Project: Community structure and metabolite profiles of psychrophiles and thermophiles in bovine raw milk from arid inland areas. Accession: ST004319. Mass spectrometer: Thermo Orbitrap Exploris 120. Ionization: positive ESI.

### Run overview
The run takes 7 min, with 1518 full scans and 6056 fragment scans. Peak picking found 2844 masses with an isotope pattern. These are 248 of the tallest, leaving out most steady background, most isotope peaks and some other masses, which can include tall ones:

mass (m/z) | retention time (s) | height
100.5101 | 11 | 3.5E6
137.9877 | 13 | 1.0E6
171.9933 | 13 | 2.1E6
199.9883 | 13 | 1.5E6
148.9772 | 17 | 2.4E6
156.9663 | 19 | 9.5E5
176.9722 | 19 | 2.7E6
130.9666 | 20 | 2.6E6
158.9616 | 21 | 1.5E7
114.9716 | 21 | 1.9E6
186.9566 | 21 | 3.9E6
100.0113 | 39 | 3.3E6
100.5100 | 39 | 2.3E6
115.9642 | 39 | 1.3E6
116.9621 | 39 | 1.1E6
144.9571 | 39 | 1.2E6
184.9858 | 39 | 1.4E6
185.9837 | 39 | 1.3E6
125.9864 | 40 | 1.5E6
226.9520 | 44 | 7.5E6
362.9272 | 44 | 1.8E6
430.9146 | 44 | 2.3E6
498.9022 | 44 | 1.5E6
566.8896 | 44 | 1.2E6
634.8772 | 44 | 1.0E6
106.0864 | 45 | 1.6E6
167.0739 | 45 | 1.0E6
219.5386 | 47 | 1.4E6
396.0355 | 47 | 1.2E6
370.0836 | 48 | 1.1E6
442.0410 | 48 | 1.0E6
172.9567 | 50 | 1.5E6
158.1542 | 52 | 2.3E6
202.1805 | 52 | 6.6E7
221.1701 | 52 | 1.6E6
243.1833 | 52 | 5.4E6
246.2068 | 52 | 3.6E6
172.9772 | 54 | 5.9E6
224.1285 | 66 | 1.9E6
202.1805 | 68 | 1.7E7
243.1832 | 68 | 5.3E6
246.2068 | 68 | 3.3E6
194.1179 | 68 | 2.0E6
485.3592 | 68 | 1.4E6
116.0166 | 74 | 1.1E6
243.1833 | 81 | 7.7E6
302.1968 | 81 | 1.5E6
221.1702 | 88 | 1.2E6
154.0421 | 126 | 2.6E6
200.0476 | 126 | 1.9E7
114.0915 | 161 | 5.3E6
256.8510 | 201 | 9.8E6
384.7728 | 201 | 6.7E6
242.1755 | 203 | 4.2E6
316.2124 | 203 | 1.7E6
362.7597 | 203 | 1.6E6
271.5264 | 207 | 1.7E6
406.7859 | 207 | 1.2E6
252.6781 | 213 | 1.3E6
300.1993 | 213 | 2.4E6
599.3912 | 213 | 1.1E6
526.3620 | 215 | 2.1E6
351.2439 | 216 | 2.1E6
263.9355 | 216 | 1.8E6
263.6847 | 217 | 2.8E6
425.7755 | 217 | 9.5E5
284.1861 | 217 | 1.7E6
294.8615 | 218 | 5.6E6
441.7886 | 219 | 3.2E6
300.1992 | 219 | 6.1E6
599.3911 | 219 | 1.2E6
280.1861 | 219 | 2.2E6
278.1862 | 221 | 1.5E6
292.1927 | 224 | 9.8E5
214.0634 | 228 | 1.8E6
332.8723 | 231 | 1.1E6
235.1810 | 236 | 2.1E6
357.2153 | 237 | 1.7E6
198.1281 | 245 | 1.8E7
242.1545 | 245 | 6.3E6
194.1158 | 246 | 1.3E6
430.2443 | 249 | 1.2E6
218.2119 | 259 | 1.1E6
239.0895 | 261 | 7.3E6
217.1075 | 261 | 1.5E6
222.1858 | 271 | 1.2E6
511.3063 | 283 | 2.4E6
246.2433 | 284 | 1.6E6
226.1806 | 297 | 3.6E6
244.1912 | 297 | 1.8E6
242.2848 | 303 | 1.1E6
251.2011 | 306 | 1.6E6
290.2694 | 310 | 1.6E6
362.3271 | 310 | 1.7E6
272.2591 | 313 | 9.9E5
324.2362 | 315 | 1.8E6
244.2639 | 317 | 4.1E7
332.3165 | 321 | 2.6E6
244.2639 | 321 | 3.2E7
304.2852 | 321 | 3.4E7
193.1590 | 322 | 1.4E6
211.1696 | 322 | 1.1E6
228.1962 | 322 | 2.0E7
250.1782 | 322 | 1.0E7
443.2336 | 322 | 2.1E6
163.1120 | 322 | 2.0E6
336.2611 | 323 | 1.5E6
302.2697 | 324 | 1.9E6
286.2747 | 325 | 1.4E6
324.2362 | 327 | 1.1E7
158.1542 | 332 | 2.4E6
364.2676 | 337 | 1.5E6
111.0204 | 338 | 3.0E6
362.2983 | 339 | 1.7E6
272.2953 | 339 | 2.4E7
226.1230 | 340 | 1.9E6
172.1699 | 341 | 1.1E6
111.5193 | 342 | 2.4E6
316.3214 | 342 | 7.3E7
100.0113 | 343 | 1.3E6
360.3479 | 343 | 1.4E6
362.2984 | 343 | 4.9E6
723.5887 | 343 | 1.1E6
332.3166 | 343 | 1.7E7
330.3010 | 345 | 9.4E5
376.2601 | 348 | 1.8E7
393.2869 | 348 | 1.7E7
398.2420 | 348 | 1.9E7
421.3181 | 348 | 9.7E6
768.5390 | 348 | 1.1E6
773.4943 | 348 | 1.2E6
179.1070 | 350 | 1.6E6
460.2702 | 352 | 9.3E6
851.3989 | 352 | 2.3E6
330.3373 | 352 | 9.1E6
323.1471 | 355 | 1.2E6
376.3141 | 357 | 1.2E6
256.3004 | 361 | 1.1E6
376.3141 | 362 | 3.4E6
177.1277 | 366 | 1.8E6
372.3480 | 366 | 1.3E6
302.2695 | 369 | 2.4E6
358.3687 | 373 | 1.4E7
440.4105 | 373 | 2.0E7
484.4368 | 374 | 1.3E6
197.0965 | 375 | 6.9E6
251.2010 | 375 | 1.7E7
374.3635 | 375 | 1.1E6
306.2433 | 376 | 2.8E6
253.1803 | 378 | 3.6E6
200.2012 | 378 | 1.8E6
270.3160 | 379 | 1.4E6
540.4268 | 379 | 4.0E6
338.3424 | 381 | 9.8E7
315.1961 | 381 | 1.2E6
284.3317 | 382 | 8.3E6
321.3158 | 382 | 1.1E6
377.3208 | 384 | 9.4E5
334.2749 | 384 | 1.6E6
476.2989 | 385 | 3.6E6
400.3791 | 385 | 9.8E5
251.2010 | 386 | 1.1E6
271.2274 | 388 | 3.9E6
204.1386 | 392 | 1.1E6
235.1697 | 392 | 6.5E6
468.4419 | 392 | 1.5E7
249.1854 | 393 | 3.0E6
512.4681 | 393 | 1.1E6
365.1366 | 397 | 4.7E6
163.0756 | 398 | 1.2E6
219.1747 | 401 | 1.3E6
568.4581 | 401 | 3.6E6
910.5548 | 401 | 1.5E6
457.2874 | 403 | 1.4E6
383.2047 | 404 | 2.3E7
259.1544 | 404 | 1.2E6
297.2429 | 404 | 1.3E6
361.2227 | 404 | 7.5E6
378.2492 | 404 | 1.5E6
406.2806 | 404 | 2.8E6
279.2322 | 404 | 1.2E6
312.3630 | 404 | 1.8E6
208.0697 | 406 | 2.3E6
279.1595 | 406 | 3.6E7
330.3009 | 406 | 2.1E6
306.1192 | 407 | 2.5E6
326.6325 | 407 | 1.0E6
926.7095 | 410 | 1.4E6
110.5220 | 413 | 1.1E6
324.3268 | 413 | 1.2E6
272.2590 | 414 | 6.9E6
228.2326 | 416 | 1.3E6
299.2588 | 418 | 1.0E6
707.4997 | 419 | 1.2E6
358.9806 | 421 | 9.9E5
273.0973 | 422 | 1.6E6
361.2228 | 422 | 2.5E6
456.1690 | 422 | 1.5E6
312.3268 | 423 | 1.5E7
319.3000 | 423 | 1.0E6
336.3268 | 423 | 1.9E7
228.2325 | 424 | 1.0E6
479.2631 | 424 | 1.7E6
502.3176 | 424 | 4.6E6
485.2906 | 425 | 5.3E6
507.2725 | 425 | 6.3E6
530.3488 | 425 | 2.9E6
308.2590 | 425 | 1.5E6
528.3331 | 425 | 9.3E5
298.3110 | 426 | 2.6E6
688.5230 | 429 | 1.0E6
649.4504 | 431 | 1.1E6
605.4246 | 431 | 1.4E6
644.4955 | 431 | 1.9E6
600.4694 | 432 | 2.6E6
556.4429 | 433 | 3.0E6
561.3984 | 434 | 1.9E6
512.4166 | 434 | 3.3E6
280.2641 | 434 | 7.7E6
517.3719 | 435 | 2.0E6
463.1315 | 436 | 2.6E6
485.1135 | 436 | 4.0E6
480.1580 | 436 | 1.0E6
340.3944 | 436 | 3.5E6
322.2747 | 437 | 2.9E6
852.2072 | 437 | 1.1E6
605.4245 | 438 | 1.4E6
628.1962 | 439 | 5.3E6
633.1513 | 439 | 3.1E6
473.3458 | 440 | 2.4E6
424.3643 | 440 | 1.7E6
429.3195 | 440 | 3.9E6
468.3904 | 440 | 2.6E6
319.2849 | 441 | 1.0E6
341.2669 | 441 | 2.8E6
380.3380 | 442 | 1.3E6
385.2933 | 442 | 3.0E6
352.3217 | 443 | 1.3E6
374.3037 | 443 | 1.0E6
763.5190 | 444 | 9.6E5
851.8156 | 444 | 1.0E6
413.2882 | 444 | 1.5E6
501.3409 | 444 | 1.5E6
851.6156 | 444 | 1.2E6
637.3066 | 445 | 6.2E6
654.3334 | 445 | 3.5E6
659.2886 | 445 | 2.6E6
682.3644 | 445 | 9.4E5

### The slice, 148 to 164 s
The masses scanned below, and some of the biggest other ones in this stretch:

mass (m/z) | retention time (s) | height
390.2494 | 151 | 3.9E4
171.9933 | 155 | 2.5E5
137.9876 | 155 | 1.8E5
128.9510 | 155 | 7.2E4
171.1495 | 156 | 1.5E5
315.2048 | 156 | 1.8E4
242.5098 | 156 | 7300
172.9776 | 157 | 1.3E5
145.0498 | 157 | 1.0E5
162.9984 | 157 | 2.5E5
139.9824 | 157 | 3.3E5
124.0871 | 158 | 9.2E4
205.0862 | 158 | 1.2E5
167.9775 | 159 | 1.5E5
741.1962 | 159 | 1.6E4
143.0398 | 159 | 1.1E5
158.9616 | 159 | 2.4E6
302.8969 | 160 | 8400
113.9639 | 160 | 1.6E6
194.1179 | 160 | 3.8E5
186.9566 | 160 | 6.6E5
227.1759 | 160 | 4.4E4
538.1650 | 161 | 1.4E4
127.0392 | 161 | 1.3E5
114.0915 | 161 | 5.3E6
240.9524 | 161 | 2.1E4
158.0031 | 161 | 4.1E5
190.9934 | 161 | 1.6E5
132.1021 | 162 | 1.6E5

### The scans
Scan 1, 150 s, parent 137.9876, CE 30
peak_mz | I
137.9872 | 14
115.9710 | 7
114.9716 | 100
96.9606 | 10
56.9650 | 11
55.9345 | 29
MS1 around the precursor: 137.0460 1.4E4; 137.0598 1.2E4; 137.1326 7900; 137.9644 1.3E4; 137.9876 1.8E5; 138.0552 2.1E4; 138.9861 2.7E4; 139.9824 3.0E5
Reads as inorganic or metal-containing ion. Confidence 0.80.

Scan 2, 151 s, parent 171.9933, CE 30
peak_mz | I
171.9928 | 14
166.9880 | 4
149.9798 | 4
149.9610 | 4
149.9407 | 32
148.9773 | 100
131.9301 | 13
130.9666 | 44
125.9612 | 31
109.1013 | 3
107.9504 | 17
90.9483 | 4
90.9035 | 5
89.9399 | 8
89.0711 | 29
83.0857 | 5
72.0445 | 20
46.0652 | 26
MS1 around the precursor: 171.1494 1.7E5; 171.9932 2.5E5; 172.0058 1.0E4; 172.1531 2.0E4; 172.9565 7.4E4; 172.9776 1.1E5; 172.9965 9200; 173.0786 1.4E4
Reads as inorganic or metal-containing ion. Confidence 0.80.

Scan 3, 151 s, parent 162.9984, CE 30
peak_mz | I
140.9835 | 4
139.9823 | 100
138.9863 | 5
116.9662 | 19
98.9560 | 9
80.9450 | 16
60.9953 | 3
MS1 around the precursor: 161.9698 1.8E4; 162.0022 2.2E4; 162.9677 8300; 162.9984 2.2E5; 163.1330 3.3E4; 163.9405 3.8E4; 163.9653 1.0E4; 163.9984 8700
Reads as inorganic or metal-containing ion. Confidence 0.80.

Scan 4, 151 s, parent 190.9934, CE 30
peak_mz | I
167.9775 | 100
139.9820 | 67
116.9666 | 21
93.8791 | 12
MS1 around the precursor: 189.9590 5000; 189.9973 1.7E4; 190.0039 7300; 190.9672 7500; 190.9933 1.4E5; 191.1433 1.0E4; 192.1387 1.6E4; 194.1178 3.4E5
Reads as inorganic or metal-containing ion. This scan alone may not settle the call. Confidence 0.78.

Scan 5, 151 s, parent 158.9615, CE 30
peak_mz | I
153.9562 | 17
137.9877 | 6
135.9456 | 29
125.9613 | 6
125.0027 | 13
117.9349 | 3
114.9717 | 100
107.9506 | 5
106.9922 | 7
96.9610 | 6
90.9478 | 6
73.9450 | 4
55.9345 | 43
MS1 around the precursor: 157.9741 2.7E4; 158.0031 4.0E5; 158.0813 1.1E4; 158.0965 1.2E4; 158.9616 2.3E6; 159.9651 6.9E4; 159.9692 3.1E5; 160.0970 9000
Reads as salt cluster ion. Confidence 0.80.

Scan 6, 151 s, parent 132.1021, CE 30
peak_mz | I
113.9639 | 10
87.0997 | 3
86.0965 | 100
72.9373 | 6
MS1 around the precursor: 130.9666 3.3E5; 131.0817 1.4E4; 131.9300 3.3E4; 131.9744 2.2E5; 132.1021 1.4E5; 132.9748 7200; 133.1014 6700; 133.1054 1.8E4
[M+H]+ of C6H13NO2; a weak lead is Leucine, CC(C)CC(N)C(=O)O or something close to it. Confidence 0.61. Likely class: Carboxylic acids and derivatives. The spectrum may be mixed.
Peaks:
  m/z 86.0965 C5H12N+ (CH2O2 lost)

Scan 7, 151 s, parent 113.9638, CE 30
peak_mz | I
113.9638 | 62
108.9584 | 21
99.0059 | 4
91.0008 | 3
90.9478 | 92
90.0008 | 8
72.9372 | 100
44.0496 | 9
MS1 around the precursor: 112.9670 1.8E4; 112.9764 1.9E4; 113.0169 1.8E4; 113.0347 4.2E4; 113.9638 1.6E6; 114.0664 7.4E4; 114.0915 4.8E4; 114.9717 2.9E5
Reads as iron adduct ion (FeC2H4NO+). Confidence 0.97.

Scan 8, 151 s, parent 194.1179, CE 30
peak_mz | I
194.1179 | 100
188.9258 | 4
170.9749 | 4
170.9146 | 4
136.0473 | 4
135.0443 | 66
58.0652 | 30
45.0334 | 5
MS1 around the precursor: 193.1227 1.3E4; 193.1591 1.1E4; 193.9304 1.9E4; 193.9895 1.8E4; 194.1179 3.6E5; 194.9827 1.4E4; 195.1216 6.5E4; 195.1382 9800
[M]+ of C11H16NO2; best candidate, uncertain: (4-carboxyphenyl)methyl-trimethylazanium, C[N+](C)(C)Cc1ccc(C(=O)O)cc1. Confidence 0.56.
Structure candidates for C11H16NO2 [M]+, most likely first:
  0.56 (4-carboxyphenyl)methyl-trimethylazanium, C[N+](C)(C)Cc1ccc(C(=O)O)cc1
  0.06 (3-carboxyphenyl)methyl-trimethylazanium, C[N+](C)(C)Cc1cccc(C(=O)O)c1
  0.38 not listed
Peaks:
  m/z 194.1179 C11H16NO2+ (precursor)
  m/z 135.0443 C8H7O2+ (C3H9N lost)
  m/z 58.0652 C3H8N+ (C8H8O2 lost)
  m/z 45.0334 C2H5O+ (C9H11NO lost)

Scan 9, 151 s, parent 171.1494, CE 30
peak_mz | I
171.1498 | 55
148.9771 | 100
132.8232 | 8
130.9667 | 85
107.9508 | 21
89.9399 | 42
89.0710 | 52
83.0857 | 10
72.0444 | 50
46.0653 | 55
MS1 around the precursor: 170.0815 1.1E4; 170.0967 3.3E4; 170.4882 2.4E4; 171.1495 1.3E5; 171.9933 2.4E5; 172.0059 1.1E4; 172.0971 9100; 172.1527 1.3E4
Ion formula probably C9H19N2O+. Some main peaks are unassigned, so the spectrum may be mixed.

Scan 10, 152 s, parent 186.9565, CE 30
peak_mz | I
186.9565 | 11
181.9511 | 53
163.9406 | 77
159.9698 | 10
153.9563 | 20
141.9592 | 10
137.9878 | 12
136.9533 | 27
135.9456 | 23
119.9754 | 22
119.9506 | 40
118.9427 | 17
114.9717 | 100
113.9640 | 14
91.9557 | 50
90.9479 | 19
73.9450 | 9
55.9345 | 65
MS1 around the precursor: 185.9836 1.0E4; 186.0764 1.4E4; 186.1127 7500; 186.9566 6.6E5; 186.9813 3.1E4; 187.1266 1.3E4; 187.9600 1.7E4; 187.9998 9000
Reads as inorganic or metal-containing ion. Confidence 0.80.

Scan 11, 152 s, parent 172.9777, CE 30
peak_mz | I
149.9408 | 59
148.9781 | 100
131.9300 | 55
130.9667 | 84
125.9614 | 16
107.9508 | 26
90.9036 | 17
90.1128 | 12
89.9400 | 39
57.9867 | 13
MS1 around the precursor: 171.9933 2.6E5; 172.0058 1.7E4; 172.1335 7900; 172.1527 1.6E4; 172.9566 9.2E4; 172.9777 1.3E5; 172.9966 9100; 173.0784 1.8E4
Reads as inorganic or metal-containing ion. Confidence 0.80. The spectrum may be mixed.

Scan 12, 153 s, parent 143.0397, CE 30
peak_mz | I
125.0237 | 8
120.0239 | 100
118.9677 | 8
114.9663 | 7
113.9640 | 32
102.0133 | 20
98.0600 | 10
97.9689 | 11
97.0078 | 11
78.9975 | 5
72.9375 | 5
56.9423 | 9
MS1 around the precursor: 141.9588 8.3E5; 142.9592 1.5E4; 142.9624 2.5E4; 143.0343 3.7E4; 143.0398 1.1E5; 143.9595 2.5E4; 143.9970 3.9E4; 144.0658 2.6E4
No confident match or formula. The spectrum may be mixed.

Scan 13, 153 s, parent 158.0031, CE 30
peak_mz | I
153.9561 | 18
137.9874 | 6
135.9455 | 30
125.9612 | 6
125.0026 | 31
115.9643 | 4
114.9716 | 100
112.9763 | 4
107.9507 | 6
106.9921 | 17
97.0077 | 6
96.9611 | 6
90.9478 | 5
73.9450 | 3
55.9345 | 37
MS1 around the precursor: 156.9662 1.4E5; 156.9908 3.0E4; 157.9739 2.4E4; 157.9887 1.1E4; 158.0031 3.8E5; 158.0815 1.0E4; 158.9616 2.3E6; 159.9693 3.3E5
Reads as inorganic or metal-containing ion. Confidence 0.80.

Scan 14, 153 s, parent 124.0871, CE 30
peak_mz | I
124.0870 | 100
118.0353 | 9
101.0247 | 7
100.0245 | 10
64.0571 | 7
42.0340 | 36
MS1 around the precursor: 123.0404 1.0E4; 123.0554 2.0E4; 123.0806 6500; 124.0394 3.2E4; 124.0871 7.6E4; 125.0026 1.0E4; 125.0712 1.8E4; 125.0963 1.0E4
Likely formula C6H9N3 ([M+H]+, ion C6H10N3+). Confidence 0.83.
Structure candidates for C6H9N3 [M+H]+, most likely first:
  0.14 3,3'-Iminobispropanenitrile, N#CCCNCCC#N
  0.04 N-(2-iminopropylideneamino)propa-1,2-dien-1-amine, C=C=CNN=CC(C)=N
  0.82 not listed
Peaks:
  m/z 124.0870 C6H10N3+ (precursor)
  m/z 42.0340 C2H4N+ (C4H6N2 lost)

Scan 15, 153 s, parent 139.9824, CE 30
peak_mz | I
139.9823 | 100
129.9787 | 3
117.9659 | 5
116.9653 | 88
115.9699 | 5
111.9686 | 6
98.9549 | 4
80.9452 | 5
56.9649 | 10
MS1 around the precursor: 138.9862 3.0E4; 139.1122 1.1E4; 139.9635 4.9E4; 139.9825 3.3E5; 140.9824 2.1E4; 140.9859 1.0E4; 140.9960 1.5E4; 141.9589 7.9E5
Reads as inorganic or metal-containing ion. This scan alone may not settle the call. Confidence 0.78.

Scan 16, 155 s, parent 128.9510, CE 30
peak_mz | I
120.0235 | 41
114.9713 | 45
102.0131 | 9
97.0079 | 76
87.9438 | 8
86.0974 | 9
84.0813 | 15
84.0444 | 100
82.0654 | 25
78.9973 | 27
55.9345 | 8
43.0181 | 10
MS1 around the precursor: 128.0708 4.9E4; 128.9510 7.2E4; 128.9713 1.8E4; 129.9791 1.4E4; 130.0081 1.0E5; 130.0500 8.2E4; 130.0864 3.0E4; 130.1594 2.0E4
No annotation.

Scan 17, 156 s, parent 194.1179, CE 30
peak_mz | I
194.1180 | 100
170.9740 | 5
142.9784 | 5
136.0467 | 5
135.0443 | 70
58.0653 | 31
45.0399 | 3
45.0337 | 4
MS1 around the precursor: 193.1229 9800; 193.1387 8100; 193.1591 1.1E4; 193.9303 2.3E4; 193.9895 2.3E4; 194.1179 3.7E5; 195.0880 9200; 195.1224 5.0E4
[M]+ of C11H16NO2; best candidate, uncertain: (4-carboxyphenyl)methyl-trimethylazanium, C[N+](C)(C)Cc1ccc(C(=O)O)cc1. Confidence 0.56.
Structure candidates for C11H16NO2 [M]+, most likely first:
  0.56 (4-carboxyphenyl)methyl-trimethylazanium, C[N+](C)(C)Cc1ccc(C(=O)O)cc1
  0.06 (3-carboxyphenyl)methyl-trimethylazanium, C[N+](C)(C)Cc1cccc(C(=O)O)c1
  0.38 not listed
Peaks:
  m/z 194.1180 C11H16NO2+ (precursor)
  m/z 135.0443 C8H7O2+ (C3H9N lost)
  m/z 58.0653 C3H8N+ (C8H8O2 lost)
  m/z 45.0337 C2H5O+ (C9H11NO lost)

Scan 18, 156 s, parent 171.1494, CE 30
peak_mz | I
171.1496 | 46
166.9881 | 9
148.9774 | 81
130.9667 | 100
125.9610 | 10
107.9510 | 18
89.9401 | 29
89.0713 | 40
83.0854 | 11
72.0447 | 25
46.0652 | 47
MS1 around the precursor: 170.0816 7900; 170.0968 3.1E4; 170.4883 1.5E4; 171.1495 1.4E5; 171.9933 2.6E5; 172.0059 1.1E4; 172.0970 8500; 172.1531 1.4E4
Ion formula probably C9H19N2O+. Some main peaks are unassigned, so the spectrum may be mixed.

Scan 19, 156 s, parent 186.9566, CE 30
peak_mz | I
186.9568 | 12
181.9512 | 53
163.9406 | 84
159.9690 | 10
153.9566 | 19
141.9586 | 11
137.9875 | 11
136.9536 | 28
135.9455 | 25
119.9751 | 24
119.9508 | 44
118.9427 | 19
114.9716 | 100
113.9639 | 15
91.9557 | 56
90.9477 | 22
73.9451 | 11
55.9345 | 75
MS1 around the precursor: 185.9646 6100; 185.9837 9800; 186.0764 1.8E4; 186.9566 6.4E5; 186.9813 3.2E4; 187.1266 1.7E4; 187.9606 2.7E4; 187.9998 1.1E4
Reads as inorganic or metal-containing ion. Confidence 0.80.

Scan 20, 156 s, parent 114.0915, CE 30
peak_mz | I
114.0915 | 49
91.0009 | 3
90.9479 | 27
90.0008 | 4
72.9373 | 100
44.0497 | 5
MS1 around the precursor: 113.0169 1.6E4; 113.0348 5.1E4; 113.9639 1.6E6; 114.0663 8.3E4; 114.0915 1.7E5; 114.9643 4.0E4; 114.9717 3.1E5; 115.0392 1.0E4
Ion formula probably C6H12NO+. Some main peaks are unassigned, so the spectrum may be mixed. The spectrum may be mixed.

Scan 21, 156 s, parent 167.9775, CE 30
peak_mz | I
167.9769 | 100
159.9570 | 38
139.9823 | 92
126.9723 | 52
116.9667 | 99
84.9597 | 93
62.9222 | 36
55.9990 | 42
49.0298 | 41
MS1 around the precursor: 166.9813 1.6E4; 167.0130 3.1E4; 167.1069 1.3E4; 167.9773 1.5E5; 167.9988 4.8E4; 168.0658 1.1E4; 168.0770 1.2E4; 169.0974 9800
Reads as inorganic or metal-containing ion. Confidence 0.80.

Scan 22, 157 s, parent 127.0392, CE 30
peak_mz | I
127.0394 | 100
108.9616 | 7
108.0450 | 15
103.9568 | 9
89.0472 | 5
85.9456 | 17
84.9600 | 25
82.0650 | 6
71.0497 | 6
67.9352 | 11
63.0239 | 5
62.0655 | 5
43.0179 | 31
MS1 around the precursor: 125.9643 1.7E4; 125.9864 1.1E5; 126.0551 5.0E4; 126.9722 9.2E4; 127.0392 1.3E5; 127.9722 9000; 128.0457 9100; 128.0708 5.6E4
Composition C6H7O3+; not identified further.

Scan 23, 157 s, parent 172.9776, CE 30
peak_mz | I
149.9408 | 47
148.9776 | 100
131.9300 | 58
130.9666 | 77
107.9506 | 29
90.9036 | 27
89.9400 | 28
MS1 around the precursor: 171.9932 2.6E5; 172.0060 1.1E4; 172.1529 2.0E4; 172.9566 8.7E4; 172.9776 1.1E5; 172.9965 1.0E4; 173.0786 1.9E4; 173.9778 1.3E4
Reads as inorganic or metal-containing ion. Confidence 0.80. The spectrum may be mixed.

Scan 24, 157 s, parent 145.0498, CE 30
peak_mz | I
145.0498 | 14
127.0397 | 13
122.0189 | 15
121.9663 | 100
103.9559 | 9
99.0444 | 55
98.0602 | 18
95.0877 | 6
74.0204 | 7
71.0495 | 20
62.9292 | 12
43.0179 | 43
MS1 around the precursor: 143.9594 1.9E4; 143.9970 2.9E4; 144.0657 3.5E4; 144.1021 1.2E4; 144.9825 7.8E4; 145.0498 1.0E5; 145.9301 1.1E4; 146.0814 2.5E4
Composition C6H9O4+; not identified further. Some main peaks are unassigned, so the spectrum may be mixed.

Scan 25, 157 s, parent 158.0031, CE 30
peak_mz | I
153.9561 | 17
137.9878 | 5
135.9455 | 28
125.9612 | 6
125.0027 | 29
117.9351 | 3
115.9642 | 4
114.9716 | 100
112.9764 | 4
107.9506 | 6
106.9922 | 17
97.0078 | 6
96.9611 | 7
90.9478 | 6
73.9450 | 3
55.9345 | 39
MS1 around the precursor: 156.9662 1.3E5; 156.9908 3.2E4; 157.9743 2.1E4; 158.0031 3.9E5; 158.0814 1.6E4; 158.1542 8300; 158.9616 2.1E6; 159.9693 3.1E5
Reads as inorganic or metal-containing ion. Confidence 0.80.

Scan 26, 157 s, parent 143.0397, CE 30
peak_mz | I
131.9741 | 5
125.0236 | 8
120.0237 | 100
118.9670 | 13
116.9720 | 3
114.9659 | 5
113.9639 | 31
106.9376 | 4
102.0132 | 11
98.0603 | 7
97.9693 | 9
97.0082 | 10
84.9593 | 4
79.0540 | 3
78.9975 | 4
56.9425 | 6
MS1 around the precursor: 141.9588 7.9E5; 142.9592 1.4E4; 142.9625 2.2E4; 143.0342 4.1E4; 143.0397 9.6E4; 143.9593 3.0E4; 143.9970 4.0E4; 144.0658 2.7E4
No confident match or formula. The spectrum may be mixed.

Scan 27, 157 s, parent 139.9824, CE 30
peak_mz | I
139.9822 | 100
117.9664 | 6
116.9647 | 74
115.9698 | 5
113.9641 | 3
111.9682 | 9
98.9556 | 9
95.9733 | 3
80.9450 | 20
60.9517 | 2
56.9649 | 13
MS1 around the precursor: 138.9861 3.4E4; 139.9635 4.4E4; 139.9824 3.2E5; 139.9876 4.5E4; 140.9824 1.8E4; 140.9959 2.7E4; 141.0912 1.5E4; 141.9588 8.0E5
Reads as inorganic or metal-containing ion. Confidence 0.80.

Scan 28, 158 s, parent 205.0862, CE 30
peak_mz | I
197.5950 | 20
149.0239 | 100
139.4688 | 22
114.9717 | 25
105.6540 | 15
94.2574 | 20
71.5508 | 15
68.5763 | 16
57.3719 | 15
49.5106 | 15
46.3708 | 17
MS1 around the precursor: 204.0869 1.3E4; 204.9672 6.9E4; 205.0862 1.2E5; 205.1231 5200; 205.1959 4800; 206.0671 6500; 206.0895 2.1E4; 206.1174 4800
Composition C12H13O3+; not identified further. This scan alone may not settle the call. Some main peaks are unassigned, so the spectrum may be mixed.

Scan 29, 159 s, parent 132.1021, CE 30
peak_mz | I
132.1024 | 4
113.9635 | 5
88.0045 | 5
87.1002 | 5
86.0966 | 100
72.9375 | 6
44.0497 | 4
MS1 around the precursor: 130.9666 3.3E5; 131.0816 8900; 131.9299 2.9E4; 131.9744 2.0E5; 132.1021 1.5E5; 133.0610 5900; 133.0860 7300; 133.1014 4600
[M+H]+ of C6H13NO2; a weak lead is Leucine, CC(C)CC(N)C(=O)O or something close to it. Confidence 0.61. Likely class: Carboxylic acids and derivatives. The spectrum may be mixed.
Peaks:
  m/z 132.1024 C6H14NO2+ (precursor)
  m/z 86.0966 C5H12N+ (CH2O2 lost)

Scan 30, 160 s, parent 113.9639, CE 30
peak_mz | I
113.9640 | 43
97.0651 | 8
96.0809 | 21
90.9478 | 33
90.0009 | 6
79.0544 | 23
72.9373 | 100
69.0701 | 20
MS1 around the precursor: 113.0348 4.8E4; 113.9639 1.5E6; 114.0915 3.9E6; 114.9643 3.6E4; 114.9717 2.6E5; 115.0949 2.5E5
Reads as iron adduct ion (FeC2H4NO+). Confidence 0.97. The spectrum may be mixed.

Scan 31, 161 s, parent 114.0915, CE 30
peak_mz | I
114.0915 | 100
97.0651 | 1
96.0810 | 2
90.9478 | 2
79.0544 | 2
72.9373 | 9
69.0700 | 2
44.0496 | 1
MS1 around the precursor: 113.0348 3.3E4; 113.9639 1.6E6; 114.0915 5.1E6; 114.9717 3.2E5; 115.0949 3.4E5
Likely formula C6H11NO ([M+H]+, ion C6H12NO+).

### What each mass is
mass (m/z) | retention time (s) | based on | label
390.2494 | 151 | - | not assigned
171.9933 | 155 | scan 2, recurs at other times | probably an inorganic or metal-containing ion (perhaps background, or a peak's tail)
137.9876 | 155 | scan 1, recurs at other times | probably an inorganic or metal-containing ion (perhaps background, or a peak's tail)
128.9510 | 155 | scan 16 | not assigned
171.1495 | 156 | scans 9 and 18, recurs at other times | tentatively C9H19N2O+ (the spectrum may be mixed) (perhaps background, or a peak's tail)
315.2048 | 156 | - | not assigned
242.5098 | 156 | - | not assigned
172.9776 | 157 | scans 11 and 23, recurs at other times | probably an inorganic or metal-containing ion (perhaps background, or a peak's tail)
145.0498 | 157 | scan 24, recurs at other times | probably C6H9O4+ (the spectrum may be mixed) (perhaps background, or a peak's tail)
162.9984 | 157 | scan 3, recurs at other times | probably an inorganic or metal-containing ion (perhaps background, or a peak's tail)
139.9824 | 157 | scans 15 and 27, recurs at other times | probably an inorganic or metal-containing ion (perhaps background, or a peak's tail)
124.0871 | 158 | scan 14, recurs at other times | probably C6H9N3 [M+H]+ (perhaps background, or a peak's tail)
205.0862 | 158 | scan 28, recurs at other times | probably C12H13O3+ (the spectrum may be mixed) (perhaps background, or a peak's tail)
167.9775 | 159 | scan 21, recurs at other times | probably an inorganic or metal-containing ion (perhaps background, or a peak's tail)
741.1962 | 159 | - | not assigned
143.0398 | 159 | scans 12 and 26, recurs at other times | not assigned (perhaps background, or a peak's tail)
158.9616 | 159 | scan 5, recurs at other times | probably a salt cluster ion (perhaps background, or a peak's tail)
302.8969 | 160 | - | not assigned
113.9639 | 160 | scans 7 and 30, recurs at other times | probably an iron adduct ion (perhaps background, or a peak's tail)
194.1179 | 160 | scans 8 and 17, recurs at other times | tentatively (4-carboxyphenyl)methyl-trimethylazanium, C11H16NO2 [M]+, usually a lab contaminant (perhaps background, or a peak's tail)
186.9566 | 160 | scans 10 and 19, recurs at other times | probably an inorganic or metal-containing ion (perhaps background, or a peak's tail)
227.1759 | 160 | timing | probably [2M+H]+ of the molecule that gives 114.0915 (C6H11NO)
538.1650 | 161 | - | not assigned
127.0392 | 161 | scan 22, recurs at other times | probably C6H7O3+ (perhaps background, or a peak's tail)
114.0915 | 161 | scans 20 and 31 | probably C6H11NO [M+H]+
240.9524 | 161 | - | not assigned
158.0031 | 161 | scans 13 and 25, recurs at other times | probably an inorganic or metal-containing ion (perhaps background, or a peak's tail)
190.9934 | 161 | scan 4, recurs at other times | probably an inorganic or metal-containing ion (perhaps background, or a peak's tail)
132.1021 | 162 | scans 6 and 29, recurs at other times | tentatively Leucine or an isomer, C6H13NO2 [M+H]+ (the spectrum may be mixed) (perhaps background, or a peak's tail)

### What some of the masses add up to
- At 161 s, 2 masses probably come from one molecule, C6H11NO: 114.0915 [M+H]+ and 227.1759 [2M+H]+.